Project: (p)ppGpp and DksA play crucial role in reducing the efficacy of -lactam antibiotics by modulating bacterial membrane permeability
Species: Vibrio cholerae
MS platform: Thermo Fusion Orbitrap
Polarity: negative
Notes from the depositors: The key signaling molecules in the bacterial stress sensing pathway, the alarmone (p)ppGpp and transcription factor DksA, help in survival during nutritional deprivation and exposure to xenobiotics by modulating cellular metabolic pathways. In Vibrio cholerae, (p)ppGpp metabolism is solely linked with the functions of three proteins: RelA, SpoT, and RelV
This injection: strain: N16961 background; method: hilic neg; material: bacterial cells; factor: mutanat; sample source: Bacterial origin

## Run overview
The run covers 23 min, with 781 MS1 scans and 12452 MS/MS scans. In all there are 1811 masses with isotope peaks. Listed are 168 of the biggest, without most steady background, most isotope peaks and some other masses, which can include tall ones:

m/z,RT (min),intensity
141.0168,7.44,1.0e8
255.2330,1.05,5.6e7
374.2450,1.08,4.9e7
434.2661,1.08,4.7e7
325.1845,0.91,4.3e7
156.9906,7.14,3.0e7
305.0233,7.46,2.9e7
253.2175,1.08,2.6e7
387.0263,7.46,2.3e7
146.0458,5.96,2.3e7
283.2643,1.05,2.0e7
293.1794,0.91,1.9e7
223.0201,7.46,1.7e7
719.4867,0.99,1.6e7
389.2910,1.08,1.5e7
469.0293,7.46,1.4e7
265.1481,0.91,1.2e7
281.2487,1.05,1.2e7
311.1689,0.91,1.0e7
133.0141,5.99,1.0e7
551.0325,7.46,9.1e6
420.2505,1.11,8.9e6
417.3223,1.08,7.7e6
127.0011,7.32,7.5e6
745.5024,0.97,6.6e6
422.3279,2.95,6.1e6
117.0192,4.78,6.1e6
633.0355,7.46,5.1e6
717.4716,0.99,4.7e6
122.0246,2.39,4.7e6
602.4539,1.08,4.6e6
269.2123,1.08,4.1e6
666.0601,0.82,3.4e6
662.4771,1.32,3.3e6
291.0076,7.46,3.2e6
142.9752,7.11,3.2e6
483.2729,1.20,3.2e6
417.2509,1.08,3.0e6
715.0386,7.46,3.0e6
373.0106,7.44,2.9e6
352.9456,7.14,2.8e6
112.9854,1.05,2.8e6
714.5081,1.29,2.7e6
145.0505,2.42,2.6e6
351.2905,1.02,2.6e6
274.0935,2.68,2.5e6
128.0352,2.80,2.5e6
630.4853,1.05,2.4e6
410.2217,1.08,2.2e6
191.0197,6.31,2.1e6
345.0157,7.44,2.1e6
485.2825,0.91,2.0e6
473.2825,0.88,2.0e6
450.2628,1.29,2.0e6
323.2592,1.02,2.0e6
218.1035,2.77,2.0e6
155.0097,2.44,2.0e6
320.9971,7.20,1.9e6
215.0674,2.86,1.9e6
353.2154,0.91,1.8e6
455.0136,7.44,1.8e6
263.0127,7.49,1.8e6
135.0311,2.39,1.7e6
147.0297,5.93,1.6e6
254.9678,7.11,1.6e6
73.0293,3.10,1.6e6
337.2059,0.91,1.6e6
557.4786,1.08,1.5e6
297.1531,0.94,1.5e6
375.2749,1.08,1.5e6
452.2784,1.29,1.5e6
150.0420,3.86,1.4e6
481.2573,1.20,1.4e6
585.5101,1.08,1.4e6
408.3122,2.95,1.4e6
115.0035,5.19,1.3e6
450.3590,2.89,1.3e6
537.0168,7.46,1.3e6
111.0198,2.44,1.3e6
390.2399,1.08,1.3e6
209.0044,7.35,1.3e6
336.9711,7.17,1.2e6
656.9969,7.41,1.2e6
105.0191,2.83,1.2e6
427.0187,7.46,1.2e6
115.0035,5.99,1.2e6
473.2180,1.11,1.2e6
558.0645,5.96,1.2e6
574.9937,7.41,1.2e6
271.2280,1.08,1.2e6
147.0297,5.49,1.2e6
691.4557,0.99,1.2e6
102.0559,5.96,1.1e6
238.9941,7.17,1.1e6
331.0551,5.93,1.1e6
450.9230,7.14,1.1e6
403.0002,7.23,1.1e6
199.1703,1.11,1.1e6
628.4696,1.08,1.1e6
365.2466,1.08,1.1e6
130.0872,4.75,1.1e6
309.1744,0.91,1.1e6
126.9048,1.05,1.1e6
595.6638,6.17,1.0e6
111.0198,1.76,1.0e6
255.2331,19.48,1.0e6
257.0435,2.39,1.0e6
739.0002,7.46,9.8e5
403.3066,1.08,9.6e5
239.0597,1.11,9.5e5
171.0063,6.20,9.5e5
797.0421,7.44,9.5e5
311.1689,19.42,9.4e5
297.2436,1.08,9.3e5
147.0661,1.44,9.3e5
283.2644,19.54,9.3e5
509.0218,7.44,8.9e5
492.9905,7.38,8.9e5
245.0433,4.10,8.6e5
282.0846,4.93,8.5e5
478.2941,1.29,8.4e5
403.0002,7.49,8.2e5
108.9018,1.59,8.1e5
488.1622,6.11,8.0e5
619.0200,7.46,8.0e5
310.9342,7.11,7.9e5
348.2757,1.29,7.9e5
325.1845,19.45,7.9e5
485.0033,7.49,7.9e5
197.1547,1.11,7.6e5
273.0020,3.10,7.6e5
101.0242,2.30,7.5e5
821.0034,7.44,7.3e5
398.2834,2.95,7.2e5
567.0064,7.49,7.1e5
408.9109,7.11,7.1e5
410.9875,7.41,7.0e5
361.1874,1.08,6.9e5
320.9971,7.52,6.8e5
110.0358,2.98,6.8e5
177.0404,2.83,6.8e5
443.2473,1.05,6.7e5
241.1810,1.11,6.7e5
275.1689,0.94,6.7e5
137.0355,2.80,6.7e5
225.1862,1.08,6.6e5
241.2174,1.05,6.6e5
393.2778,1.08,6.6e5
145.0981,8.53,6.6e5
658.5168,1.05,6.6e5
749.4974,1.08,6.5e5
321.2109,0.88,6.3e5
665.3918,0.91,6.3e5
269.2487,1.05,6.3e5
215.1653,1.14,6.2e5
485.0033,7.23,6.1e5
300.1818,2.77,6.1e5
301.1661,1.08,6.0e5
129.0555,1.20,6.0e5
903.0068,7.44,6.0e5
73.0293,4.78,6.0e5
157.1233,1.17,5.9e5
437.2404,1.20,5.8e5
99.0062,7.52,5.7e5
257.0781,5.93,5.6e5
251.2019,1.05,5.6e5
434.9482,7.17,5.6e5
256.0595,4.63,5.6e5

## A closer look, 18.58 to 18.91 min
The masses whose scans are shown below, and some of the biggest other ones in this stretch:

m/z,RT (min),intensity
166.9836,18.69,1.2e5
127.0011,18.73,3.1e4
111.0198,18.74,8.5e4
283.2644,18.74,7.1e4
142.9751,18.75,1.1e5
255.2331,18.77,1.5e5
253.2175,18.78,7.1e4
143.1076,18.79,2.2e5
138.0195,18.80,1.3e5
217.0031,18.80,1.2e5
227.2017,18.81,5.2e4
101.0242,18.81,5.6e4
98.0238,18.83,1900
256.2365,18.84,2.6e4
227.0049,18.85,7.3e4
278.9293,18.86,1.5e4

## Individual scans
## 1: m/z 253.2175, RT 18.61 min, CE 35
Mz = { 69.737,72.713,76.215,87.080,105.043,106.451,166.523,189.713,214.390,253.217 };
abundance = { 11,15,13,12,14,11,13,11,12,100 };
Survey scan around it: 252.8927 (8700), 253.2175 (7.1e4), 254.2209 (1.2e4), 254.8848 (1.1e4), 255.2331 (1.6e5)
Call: Ion formula probably C16H29O2-. This scan alone may not settle the call. Some main peaks are unassigned, so the spectrum may be mixed.

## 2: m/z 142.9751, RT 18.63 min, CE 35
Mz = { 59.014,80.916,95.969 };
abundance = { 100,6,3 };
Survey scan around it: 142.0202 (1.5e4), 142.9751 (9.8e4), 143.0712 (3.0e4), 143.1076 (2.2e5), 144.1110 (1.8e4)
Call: Ion formula probably C2H4ClO5-. This ion alone may not settle the call. The spectrum may be mixed.

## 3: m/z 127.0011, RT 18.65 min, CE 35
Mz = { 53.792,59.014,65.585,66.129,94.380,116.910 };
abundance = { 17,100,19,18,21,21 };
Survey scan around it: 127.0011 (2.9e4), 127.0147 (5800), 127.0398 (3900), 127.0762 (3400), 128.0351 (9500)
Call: Ion formula probably C3H4NaO4-. This ion alone may not settle the call.
Annotated peaks:
59.014 = C2H3O2- (CHNaO2 lost)

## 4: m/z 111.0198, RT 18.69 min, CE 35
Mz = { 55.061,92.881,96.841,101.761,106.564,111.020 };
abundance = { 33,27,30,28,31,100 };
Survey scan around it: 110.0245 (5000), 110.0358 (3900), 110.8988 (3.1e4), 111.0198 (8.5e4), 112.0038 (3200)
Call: Ion formula probably C4H3N2O2-. This scan alone may not settle the call. Some main peaks are unassigned, so the spectrum may be mixed.

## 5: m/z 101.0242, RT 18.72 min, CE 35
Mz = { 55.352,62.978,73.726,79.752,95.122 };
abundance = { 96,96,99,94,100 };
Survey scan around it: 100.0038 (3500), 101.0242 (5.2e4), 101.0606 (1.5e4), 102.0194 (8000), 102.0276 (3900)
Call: Composition C4H5O3-; not identified further. This scan alone may not settle the call. Some main peaks are unassigned, so the spectrum may be mixed.

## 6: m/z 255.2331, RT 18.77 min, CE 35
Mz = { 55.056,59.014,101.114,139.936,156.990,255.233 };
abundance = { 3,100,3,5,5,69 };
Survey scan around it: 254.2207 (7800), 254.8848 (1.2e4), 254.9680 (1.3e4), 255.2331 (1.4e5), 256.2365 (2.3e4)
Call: Likely formula C16H32O2 ([M-H]-, ion C16H31O2-).
Annotated peaks:
255.233 = C16H31O2- precursor
59.014 = C2H3O2- (C14H28 lost)
Structure candidates for C16H32O2 [M-H]-, most likely first:
Tetradecyl acetate, CCCCCCCCCCCCCCOC(C)=O (22%)
tetradecan-2-yl acetate, CCCCCCCCCCCCC(C)OC(C)=O (3%)
other (75%)

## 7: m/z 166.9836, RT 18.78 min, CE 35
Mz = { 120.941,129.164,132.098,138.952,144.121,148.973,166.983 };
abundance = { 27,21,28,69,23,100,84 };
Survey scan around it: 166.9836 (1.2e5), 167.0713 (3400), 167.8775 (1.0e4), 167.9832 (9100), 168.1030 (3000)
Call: Reads as inorganic or metal-containing ion. This scan alone may not settle the call.

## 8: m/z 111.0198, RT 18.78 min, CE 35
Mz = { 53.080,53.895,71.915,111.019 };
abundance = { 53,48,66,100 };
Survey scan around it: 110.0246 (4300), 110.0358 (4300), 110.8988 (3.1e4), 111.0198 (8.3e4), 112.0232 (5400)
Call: Ion formula probably C4H3N2O2-. This scan alone may not settle the call. Some main peaks are unassigned, so the spectrum may be mixed.

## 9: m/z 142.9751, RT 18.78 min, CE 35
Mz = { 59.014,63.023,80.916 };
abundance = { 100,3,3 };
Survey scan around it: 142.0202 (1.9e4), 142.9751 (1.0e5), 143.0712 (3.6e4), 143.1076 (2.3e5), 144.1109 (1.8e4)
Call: Ion formula probably C2H4ClO5-. This ion alone may not settle the call. The spectrum may be mixed.

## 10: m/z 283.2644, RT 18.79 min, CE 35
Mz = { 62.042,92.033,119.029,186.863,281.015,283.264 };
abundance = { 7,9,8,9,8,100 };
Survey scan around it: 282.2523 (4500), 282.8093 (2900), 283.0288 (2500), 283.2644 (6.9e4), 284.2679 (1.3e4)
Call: Ion formula probably C18H35O2-.

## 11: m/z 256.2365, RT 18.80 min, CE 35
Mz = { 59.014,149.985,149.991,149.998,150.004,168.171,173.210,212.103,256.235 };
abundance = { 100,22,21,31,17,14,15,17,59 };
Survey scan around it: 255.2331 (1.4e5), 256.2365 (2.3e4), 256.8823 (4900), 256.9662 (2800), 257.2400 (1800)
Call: Composition C16H31O2-; not identified further. What was isolated is the M+1 isotope of that ion.

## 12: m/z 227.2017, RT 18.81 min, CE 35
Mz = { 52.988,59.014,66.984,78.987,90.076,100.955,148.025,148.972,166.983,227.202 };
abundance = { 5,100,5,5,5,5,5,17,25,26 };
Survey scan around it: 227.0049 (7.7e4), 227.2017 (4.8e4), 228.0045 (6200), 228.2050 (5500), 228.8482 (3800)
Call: Likely formula C14H28O2 ([M-H]-, ion C14H27O2-). This scan alone may not settle the call. The spectrum may be mixed.
Annotated peaks:
227.202 = C14H27O2- precursor
59.014 = C2H3O2- (C12H24 lost)
Structure candidates for C14H28O2 [M-H]-, most likely first:
Dodecyl acetate, CCCCCCCCCCCCOC(C)=O (23%)
10-methylundecyl acetate, CC(=O)OCCCCCCCCCC(C)C (3%)
other (74%)

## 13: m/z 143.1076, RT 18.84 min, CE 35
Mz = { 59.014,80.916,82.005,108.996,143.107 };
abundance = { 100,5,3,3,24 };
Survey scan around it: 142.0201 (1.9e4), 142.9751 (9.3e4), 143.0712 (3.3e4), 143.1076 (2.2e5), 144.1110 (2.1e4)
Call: Likely formula C8H16O2 ([M-H]-, ion C8H15O2-).
Annotated peaks:
143.107 = C8H15O2- precursor
59.014 = C2H3O2- (C6H12 lost)
Structure candidates for C8H16O2 [M-H]-, most likely first:
Hexyl acetate, CCCCCCOC(C)=O (25%)
other (75%)

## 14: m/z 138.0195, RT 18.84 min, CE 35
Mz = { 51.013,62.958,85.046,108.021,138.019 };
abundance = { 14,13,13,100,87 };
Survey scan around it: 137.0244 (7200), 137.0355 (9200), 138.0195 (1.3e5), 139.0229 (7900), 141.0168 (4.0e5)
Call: Likely formula C6H5NO3 ([M-H]-, ion C6H4NO3-).

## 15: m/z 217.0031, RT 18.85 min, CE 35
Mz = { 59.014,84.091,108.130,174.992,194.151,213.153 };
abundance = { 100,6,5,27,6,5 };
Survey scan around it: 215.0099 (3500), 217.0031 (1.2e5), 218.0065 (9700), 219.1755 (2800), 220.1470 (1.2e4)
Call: Candidate ion formulas, none certain: C4H11O6P2-, score 0.13. Precursor loses C2H2O to 174.992.

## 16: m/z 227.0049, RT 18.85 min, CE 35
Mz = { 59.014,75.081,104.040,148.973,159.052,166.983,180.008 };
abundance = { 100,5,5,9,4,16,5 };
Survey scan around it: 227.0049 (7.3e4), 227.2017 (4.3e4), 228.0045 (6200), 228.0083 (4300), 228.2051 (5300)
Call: Candidate ion formulas, none certain: C6H11O5S2-, score 0.11. Precursor loses C2H4O2 to 166.983.

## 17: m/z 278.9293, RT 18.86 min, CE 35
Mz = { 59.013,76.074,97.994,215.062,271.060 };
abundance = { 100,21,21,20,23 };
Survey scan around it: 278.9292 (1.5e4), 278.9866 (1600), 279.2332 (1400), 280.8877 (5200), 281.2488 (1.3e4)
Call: Candidate ion formulas, none certain: C6H5BrClN4O2-, score 0.24.

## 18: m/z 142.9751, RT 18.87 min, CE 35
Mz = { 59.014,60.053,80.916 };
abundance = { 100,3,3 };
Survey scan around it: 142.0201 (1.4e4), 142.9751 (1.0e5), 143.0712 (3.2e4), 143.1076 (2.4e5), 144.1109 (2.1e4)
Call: Ion formula probably C2H4ClO5-. This ion alone may not settle the call. The spectrum may be mixed.

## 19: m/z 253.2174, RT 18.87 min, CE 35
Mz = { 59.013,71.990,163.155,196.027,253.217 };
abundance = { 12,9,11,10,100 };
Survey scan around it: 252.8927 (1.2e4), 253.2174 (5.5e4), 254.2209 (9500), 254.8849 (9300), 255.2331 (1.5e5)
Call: Likely formula C16H30O2 ([M-H]-, ion C16H29O2-).

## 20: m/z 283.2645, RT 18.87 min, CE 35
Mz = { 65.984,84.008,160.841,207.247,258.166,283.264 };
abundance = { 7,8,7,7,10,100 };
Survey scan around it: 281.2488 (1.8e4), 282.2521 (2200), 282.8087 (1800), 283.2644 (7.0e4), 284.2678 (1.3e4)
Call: Ion formula probably C18H35O2-. This scan alone may not settle the call.

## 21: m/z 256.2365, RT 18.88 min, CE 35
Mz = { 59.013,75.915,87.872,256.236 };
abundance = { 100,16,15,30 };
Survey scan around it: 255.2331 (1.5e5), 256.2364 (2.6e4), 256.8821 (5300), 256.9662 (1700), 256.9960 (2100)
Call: Likely formula C16H32O2 ([M-H]-, ion C16H31O2-). What was isolated is the M+1 isotope of that ion.

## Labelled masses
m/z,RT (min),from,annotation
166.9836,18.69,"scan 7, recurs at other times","probably an inorganic or metal-containing ion (perhaps background, or a peak's tail)"
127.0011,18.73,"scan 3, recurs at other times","tentatively C3H4NaO4- (perhaps background, or a peak's tail)"
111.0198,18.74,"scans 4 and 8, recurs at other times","tentatively C4H3N2O2- (the spectrum may be mixed) (perhaps background, or a peak's tail)"
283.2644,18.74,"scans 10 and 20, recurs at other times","tentatively C18H35O2- (perhaps background, or a peak's tail)"
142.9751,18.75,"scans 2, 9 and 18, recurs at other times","tentatively C2H4ClO5- (the spectrum may be mixed) (perhaps background, or a peak's tail)"
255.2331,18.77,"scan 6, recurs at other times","probably C16H32O2 [M-H]- (perhaps background, or a peak's tail)"
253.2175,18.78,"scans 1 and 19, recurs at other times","probably C16H30O2 [M-H]- (perhaps background, or a peak's tail)"
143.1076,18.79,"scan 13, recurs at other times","probably C8H16O2 [M-H]- (perhaps background, or a peak's tail)"
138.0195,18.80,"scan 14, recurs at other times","probably C6H5NO3 [M-H]- (perhaps background, or a peak's tail)"
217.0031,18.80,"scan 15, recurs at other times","unknown (perhaps background, or a peak's tail)"
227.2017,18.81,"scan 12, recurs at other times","probably C14H28O2 [M-H]- (the spectrum may be mixed) (perhaps background, or a peak's tail)"
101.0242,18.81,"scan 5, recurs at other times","probably C4H5O3- (the spectrum may be mixed) (perhaps background, or a peak's tail)"
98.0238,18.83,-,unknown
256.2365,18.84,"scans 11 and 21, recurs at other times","perhaps an isotope peak of C16H31O2- (perhaps background, or a peak's tail)"
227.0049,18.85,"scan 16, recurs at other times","unknown (perhaps background, or a peak's tail)"
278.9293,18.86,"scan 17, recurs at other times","unknown (perhaps background, or a peak's tail)"